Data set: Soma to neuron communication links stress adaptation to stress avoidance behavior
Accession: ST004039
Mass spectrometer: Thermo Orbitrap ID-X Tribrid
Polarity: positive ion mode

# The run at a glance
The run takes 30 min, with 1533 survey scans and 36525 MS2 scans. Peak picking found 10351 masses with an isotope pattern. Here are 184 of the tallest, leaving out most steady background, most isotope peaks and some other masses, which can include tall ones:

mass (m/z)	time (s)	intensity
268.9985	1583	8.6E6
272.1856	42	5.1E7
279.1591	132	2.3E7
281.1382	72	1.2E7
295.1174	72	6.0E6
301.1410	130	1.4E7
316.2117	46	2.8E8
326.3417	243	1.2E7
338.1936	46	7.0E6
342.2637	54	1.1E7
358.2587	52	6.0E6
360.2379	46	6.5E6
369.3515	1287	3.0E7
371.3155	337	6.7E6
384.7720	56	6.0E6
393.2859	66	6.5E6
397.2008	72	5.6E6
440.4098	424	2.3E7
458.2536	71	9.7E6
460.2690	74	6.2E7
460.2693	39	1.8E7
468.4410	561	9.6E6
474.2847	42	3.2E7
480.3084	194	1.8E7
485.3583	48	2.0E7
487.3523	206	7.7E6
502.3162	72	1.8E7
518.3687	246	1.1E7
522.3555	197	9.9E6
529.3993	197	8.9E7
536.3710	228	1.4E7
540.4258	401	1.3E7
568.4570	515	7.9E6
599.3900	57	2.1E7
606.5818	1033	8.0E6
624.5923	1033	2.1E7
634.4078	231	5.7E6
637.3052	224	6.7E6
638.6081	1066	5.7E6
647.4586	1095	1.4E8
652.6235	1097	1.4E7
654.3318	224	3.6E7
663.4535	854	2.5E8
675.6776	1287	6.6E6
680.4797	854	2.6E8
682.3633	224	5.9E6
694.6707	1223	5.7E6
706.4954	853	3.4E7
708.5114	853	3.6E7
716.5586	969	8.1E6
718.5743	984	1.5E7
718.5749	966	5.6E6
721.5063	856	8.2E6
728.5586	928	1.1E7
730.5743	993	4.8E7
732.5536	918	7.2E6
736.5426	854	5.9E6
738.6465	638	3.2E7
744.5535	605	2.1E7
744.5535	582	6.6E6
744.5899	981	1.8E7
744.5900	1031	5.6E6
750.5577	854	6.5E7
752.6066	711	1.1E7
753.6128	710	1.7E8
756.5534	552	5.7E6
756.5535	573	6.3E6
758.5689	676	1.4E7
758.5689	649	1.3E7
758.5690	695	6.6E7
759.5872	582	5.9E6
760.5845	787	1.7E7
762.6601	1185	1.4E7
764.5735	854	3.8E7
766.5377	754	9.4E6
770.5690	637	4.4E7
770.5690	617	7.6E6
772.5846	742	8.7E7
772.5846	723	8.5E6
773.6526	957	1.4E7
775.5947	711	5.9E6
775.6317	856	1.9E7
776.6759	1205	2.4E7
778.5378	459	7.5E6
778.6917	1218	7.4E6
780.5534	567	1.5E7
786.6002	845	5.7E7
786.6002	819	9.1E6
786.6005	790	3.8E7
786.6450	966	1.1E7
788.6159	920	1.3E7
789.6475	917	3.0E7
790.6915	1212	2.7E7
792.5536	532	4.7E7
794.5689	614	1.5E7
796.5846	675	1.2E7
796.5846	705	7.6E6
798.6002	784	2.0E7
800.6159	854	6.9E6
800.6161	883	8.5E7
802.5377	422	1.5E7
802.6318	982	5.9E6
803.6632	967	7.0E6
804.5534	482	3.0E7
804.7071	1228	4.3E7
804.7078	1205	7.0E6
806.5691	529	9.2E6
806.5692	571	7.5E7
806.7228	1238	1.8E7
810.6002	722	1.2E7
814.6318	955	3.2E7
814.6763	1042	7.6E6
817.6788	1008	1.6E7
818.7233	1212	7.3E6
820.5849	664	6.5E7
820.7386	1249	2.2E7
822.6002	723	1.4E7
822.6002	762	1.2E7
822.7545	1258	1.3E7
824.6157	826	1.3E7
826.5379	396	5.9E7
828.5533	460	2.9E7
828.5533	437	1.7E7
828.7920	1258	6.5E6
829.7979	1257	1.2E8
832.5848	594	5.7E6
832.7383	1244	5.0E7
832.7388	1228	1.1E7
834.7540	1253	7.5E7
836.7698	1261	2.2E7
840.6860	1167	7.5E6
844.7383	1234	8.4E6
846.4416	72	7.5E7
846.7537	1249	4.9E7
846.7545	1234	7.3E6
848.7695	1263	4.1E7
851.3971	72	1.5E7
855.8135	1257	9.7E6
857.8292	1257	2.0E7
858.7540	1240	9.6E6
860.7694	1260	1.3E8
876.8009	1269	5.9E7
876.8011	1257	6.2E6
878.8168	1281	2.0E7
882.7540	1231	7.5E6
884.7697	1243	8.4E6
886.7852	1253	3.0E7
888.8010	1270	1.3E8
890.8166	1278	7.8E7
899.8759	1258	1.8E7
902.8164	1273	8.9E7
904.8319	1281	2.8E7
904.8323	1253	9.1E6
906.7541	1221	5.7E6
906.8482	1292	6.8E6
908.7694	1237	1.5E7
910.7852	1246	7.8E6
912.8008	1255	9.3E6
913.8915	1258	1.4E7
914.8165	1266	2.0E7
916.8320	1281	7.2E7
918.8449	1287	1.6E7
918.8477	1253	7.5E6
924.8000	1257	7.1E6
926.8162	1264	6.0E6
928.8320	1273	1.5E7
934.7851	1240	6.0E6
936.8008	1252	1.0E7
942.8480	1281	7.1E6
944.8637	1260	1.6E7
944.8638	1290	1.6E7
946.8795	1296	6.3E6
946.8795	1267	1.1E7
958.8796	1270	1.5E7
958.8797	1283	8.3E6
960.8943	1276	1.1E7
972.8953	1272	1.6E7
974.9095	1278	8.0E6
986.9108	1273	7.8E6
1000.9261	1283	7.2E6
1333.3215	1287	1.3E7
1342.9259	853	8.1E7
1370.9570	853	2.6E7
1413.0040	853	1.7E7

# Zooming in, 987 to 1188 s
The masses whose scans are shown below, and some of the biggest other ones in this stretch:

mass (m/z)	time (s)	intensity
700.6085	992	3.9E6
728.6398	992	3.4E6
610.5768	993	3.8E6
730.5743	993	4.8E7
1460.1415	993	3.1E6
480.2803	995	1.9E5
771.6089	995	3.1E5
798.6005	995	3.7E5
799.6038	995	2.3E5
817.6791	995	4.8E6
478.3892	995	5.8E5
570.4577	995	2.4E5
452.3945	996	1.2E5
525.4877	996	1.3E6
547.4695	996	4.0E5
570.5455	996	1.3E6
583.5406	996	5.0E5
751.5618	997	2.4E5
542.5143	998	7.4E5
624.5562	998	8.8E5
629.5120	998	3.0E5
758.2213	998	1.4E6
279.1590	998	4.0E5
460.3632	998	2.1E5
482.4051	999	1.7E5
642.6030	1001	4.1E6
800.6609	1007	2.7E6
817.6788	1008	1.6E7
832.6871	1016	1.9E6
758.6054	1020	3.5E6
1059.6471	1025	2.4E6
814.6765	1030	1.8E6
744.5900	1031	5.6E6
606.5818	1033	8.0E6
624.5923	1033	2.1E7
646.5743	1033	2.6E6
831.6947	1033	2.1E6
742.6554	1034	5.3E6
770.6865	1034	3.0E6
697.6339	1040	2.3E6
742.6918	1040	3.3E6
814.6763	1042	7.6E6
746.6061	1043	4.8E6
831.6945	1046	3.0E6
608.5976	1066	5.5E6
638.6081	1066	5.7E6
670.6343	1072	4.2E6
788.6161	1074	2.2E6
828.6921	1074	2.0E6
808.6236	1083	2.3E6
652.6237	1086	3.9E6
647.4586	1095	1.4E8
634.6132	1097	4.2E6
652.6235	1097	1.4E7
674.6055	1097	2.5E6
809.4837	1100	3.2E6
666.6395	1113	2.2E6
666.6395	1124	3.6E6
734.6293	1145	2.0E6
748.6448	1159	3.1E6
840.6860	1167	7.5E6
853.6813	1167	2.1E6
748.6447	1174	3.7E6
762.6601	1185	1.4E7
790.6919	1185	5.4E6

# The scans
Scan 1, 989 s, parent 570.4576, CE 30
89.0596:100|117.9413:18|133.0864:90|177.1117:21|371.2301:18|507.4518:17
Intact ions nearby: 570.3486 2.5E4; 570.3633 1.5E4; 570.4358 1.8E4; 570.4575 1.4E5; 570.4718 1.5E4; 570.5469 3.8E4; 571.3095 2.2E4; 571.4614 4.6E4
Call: Likely formula C29H60O9 ([M+NH4]+, ion C29H64NO9+). Estimated probability 0.94. Likely class: Organooxygen compounds.
Annotated peaks:
89.0596 = C4H9O2+
133.0864 = C6H13O3+
177.1117 = C8H17O4+
Possible structures for C29H60O9 [M+NH4]+ (probability):
CCCCCCCCCCCC(C)OCCOCCOCCOCCOCCOCCOCCOCCO (0.26)
CCCCCCCCCCCCCOCCOCCOCCOCCOCCOCCOCCOCCO (0.14)
CCCCCCCCCCC(CC)OCCOCCOCCOCCOCCOCCOCCOCCO (in silico) (0.04)
CCCCCCC(CCCCCC)OCCOCCOCCOCCOCCOCCOCCOCCO (in silico) (0.03)
none of these (0.53)

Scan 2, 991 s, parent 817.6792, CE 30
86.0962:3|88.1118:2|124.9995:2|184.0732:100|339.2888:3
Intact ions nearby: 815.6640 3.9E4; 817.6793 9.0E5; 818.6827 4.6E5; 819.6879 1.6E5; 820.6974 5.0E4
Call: Tentative composition C46H94N2O7P+. This ion alone may not settle the call. Estimated probability 0.84.
Annotated peaks:
184.0732 = C5H15NO4P+

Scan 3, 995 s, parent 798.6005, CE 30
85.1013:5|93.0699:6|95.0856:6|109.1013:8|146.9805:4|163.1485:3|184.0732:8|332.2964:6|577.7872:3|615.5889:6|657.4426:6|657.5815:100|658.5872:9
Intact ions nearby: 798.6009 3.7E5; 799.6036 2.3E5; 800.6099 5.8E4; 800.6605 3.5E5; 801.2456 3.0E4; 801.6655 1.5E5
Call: The ion is C45H85NO8P+. Estimated probability 1.00. Likely class: Glycerophospholipids.
Annotated peaks:
85.1013 = C6H13+
93.0699 = C7H9+
95.0856 = C7H11+
109.1013 = C8H13+
184.0732 = C5H15NO4P+
657.5815 = C43H77O4+

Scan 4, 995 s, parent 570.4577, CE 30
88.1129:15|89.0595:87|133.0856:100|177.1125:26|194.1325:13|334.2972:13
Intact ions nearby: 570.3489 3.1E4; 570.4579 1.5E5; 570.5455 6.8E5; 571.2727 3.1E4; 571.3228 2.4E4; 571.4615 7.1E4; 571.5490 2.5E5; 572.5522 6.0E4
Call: Likely formula C29H60O9 ([M+NH4]+, ion C29H64NO9+). Estimated probability 0.92. Likely class: Organooxygen compounds.
Annotated peaks:
89.0595 = C4H9O2+
133.0856 = C6H13O3+
177.1125 = C8H17O4+
Possible structures for C29H60O9 [M+NH4]+ (probability):
CCCCCCCCCCCC(C)OCCOCCOCCOCCOCCOCCOCCOCCO (0.26)
CCCCCCCCCCCCCOCCOCCOCCOCCOCCOCCOCCOCCO (0.14)
CCCCCCCCCCC(CC)OCCOCCOCCOCCOCCOCCOCCOCCO (in silico) (0.04)
CCCCCCC(CCCCCC)OCCOCCOCCOCCOCCOCCOCCOCCO (in silico) (0.03)
none of these (0.53)

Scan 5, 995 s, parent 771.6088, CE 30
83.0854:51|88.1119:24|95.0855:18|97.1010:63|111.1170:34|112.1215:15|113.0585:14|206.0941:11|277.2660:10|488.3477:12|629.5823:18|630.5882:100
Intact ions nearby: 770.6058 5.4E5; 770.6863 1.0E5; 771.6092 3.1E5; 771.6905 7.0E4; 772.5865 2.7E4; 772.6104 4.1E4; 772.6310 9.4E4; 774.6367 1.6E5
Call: Tentative composition C44H85NO7P+. What was isolated is the M+1 isotope of that ion. Estimated probability 0.74.

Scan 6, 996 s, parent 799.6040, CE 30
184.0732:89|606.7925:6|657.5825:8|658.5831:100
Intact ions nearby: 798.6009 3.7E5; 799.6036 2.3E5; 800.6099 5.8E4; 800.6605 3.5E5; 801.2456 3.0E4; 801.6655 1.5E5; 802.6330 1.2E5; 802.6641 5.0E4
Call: The ion is C45H85NO8P+. What was isolated is the M+1 isotope of that ion.

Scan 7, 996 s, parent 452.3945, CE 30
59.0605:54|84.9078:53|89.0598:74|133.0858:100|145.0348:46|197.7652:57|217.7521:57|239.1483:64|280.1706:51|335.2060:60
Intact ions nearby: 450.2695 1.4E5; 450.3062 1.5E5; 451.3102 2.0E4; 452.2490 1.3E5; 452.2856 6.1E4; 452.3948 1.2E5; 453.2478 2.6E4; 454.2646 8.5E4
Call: Tentative composition C24H54NO6+. Some main peaks are unassigned, so the spectrum may be mixed. The spectrum may be mixed.

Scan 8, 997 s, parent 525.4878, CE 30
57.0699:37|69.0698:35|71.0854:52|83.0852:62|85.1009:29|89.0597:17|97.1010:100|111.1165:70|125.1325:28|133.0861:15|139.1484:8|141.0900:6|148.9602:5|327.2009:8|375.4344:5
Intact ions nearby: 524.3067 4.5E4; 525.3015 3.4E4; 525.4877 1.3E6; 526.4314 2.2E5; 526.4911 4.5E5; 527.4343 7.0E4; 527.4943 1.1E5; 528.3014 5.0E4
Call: The ion is C33H65O4+. This ion alone may not settle the call. Estimated probability 0.94.
Annotated peaks:
57.0699 = C4H9+
69.0698 = C5H9+
71.0854 = C5H11+
83.0852 = C6H11+
85.1009 = C6H13+
97.1010 = C7H13+
111.1165 = C8H15+
125.1325 = C9H17+
139.1484 = C10H19+
141.0900 = C8H13O2+

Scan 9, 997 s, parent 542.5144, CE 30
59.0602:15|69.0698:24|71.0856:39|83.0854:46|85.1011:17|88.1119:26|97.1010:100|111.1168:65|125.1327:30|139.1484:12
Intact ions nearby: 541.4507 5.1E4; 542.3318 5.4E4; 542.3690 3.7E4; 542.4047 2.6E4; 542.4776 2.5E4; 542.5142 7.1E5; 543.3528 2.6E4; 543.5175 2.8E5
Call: Comes out with scan 8, and the two masses fit one molecule, C33H64O4, as [M+H]+ there and [M+NH4]+ here. So this ion is probably C33H68NO4+.
Annotated peaks:
69.0698 = C5H9+
71.0856 = C5H11+
83.0854 = C6H11+
85.1011 = C6H13+
97.1010 = C7H13+
111.1168 = C8H15+
125.1327 = C9H17+
139.1484 = C10H19+

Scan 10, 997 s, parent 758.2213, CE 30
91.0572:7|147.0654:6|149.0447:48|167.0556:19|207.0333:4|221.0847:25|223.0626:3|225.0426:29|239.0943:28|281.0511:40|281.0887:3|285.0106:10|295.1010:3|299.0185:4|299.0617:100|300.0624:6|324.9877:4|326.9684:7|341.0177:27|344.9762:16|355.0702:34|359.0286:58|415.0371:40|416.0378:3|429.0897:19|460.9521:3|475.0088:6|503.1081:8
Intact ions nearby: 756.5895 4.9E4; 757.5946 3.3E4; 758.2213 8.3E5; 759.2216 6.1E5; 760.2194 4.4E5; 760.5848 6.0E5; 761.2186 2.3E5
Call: By mass alone: 167.0556 C6H7N4O2+, 147.0654 C6H11O4+.

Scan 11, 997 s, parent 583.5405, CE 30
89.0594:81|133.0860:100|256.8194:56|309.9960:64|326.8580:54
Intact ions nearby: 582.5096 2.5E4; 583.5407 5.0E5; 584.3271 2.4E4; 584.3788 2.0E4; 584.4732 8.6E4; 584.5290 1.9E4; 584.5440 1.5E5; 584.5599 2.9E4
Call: The ion is C35H71N2O4+. This ion alone may not settle the call. Estimated probability 0.93.

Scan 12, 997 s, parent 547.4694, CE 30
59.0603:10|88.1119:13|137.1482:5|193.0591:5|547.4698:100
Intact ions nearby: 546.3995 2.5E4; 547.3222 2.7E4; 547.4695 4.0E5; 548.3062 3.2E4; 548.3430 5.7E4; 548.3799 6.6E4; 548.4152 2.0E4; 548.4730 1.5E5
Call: Appears at about the same time as scan 8, and together they fit one molecule, C33H64O4, as [M+H]+ there and [M+Na]+ here. That would make the ion C33H64NaO4+.

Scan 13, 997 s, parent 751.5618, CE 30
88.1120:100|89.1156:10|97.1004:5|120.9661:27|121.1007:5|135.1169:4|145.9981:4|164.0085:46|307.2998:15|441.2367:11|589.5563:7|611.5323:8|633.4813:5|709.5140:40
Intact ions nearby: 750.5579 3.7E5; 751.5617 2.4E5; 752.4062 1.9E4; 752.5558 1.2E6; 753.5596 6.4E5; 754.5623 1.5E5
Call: Tentative composition C44H80O7P+. This ion alone may not settle the call. Some main peaks are unassigned, so the spectrum may be mixed.

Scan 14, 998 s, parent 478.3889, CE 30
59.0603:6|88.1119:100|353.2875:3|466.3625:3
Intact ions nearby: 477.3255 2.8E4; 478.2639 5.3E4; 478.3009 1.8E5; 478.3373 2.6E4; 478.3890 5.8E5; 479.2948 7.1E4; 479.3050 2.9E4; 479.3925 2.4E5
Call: Tentative composition C29H52NO4+. Estimated probability 0.85. Likely class: Steroids and steroid derivatives.
Annotated peaks:
88.1119 = C5H14N+

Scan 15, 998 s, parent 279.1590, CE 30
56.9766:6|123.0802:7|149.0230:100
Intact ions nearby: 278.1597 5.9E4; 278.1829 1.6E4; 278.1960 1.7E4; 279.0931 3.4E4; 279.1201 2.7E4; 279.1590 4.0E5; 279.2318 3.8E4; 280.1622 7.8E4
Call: The ion is C16H23O4+. Estimated probability 1.00. Likely class: Benzene and substituted derivatives.
Annotated peaks:
123.0802 = C8H11O+
149.0230 = C8H5O3+
Possible structures for C16H22O4 [M+H]+ (probability):
Dibutyl phthalate, CCCCOC(=O)c1ccccc1C(=O)OCCCC (0.26)
Diisobutyl phthalate, CC(C)COC(=O)c1ccccc1C(=O)OCC(C)C (0.05)
Octyl hydrogen phthalate, CCCCCCCCOC(=O)c1ccccc1C(=O)O (0.04)
none of these (0.65)

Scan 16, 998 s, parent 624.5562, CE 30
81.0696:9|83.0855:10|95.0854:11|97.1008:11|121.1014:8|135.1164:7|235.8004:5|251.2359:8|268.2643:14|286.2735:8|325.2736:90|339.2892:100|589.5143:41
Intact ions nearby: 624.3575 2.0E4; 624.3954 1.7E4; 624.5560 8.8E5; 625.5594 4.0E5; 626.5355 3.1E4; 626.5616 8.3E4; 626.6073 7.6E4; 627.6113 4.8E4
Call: Likely formula C38H70O5 ([M+NH4]+, ion C38H74NO5+). Estimated probability 0.98. Likely class: Glycerolipids.
Annotated peaks:
81.0696 = C6H9+
83.0855 = C6H11+
95.0854 = C7H11+
97.1008 = C7H13+
121.1014 = C9H13+
135.1164 = C10H15+
251.2359 = C17H31O+
286.2735 = C17H36NO2+
325.2736 = C20H37O3+
339.2892 = C21H39O3+

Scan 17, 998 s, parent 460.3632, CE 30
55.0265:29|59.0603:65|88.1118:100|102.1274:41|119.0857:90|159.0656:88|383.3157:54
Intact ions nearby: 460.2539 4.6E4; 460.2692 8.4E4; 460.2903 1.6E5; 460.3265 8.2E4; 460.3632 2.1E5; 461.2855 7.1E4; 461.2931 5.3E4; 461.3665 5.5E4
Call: The ion is C25H50NO6+. Estimated probability 0.96.
Annotated peaks:
119.0857 = C9H11+
159.0656 = C7H11O4+
383.3157 = C23H43O4+ loss of C2H7NO2

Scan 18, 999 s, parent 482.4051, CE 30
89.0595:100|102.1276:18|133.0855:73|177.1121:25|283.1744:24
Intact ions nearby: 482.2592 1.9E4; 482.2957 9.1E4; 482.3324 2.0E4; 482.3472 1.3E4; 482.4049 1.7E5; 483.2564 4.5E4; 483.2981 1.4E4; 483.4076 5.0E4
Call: Likely formula C25H52O7 ([M+NH4]+, ion C25H56NO7+). Estimated probability 0.93. Likely class: Organooxygen compounds.
Annotated peaks:
283.1744 = C12H27O7+
Possible structures for C25H52O7 [M+NH4]+ (probability):
CCCCCCCCCCCCCOCCOCCOCCOCCOCCOCCO (0.28)
CCCCCCCCCCCC(C)OCCOCCOCCOCCOCCOCCO (in silico) (0.06)
none of these (0.66)

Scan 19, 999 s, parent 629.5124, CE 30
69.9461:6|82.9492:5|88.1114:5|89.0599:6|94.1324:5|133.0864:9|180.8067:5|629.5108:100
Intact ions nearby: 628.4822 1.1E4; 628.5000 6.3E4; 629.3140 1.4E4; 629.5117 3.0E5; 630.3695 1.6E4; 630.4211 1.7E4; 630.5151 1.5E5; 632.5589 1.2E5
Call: Comes out with scan 16, and together they fit one molecule, C38H70O5, as [M+NH4]+ there and [M+Na]+ here. That would make the ion C38H70NaO5+.

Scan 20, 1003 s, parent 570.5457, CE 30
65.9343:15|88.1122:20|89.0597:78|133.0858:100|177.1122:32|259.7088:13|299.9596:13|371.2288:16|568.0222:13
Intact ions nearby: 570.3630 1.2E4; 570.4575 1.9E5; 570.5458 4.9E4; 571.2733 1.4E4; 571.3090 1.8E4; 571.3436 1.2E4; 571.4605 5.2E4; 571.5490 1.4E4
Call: Tentative composition C35H72NO4+. A better scan would help confirm this. Estimated probability 0.77. The spectrum may be mixed.

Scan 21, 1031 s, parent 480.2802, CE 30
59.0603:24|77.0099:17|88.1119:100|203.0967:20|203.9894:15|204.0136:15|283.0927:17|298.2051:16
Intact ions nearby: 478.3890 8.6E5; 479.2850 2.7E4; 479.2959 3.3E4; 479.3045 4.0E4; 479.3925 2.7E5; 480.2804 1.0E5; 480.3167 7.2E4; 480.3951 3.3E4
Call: By mass alone: 88.1119 C5H14N+, 59.0603 C2H7N2+. The spectrum may be mixed.

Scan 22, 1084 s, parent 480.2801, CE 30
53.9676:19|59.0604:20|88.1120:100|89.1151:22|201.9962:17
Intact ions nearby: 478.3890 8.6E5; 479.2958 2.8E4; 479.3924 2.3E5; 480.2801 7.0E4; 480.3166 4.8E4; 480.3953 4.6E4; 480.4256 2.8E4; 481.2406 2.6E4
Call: By mass alone: 88.1120 C5H14N+, 59.0604 C2H7N2+. The spectrum may be mixed.

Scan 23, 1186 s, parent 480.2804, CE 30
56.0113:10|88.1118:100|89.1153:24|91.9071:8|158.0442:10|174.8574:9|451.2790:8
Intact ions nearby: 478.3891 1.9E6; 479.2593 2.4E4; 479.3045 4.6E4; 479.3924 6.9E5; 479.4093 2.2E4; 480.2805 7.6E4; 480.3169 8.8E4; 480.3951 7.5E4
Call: Ranked ion formulas (unconfirmed): C22H42NO10+ 0.30. By mass alone: 88.1118 C5H14N+. The spectrum may be mixed.

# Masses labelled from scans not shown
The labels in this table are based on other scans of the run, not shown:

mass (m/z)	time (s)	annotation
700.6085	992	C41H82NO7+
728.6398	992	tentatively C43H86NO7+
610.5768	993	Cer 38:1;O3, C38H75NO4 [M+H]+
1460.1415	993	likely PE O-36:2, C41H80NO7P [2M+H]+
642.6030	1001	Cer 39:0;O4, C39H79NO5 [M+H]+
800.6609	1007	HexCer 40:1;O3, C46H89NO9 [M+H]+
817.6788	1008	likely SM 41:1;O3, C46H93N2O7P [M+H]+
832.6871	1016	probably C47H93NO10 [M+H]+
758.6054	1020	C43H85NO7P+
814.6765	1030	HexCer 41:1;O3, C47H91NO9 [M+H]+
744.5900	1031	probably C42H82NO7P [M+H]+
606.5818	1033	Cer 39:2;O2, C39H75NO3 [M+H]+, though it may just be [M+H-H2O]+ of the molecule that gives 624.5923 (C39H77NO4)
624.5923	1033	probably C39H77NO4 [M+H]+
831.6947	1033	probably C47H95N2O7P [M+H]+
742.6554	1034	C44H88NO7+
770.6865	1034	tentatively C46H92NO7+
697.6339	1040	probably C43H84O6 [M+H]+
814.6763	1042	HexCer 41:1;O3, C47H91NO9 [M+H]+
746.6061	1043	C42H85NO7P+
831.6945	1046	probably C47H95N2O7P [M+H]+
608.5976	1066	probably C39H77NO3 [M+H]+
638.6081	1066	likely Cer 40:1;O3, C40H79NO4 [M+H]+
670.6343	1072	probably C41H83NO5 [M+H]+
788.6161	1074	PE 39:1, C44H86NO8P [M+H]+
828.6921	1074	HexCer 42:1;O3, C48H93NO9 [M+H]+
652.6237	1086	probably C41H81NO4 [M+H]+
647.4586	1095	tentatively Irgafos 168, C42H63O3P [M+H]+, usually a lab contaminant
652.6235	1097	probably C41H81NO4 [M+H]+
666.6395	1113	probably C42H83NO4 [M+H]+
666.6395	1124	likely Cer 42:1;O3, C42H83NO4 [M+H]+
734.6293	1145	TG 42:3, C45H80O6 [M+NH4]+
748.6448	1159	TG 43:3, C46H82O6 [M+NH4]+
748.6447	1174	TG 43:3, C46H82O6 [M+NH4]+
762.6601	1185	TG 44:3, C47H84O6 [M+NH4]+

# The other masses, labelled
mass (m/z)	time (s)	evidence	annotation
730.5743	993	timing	probably [M+H]+ of the molecule that gives 1460.1415 (likely PE O-36:2)
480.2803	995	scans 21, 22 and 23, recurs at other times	unlabelled (perhaps background, or a peak's tail)
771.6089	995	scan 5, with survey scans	probably an isotope peak of 770.6058
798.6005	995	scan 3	C45H85NO8P+
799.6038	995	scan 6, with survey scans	probably an isotope peak of 798.6005
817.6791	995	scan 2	tentatively C46H94N2O7P+
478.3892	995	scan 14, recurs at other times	tentatively C29H52NO4+ (perhaps background, or a peak's tail)
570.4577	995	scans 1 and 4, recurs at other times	probably C29H60O9 [M+NH4]+ (perhaps background, or a peak's tail)
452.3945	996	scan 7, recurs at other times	tentatively C24H54NO6+ (the spectrum may be mixed) (perhaps background, or a peak's tail)
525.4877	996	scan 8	probably C33H65O4+, which with 547.4695 and 542.5143 fits [M+H]+ of C33H64O4
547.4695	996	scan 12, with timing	probably [M+Na]+ of the molecule that gives 525.4877 (C33H64O4)
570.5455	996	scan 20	tentatively C35H72NO4+ (the spectrum may be mixed)
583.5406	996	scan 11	probably C35H71N2O4+
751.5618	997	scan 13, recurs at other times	tentatively C44H80O7P+ (the spectrum may be mixed) (perhaps background, or a peak's tail)
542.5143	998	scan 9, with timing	probably [M+NH4]+ of the molecule that gives 525.4877 (C33H64O4)
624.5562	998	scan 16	probably C38H70O5 [M+NH4]+
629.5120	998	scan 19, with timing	probably [M+Na]+ of the molecule that gives 624.5562 (C38H70O5)
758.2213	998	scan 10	unlabelled
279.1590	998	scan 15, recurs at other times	C16H23O4+ (perhaps background, or a peak's tail)
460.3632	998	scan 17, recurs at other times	C25H50NO6+ (perhaps background, or a peak's tail)
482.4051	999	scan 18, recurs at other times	probably C25H52O7 [M+NH4]+ (perhaps background, or a peak's tail)
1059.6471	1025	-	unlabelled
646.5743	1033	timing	probably [M+Na]+ of the molecule that gives 624.5923 (C39H77NO4)
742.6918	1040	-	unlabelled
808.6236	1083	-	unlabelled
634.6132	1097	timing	probably [M+H-H2O]+ of the molecule that gives 652.6235 (C41H81NO4)
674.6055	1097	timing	probably [M+Na]+ of the molecule that gives 652.6235 (C41H81NO4)
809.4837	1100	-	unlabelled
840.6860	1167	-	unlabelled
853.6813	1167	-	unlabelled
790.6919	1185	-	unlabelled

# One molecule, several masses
- At 993 s, 2 masses probably come from one molecule, likely PE O-36:2 (C41H80NO7P): 1460.1415 [2M+H]+ and 730.5743 [M+H]+.
- At 996 s, 3 masses probably come from one molecule, C33H64O4: 525.4877 [M+H]+, 547.4695 [M+Na]+ and 542.5143 [M+NH4]+.
- At 998 s, 2 masses probably come from one molecule, C38H70O5: 624.5562 [M+NH4]+ and 629.5120 [M+Na]+.
- At 1033 s, 2 masses probably come from one molecule, C39H77NO4: 624.5923 [M+H]+ and 646.5743 [M+Na]+.
- At 1097 s, 3 masses probably come from one molecule, C41H81NO4: 652.6235 [M+H]+, 674.6055 [M+Na]+ and 634.6132 [M+H-H2O]+.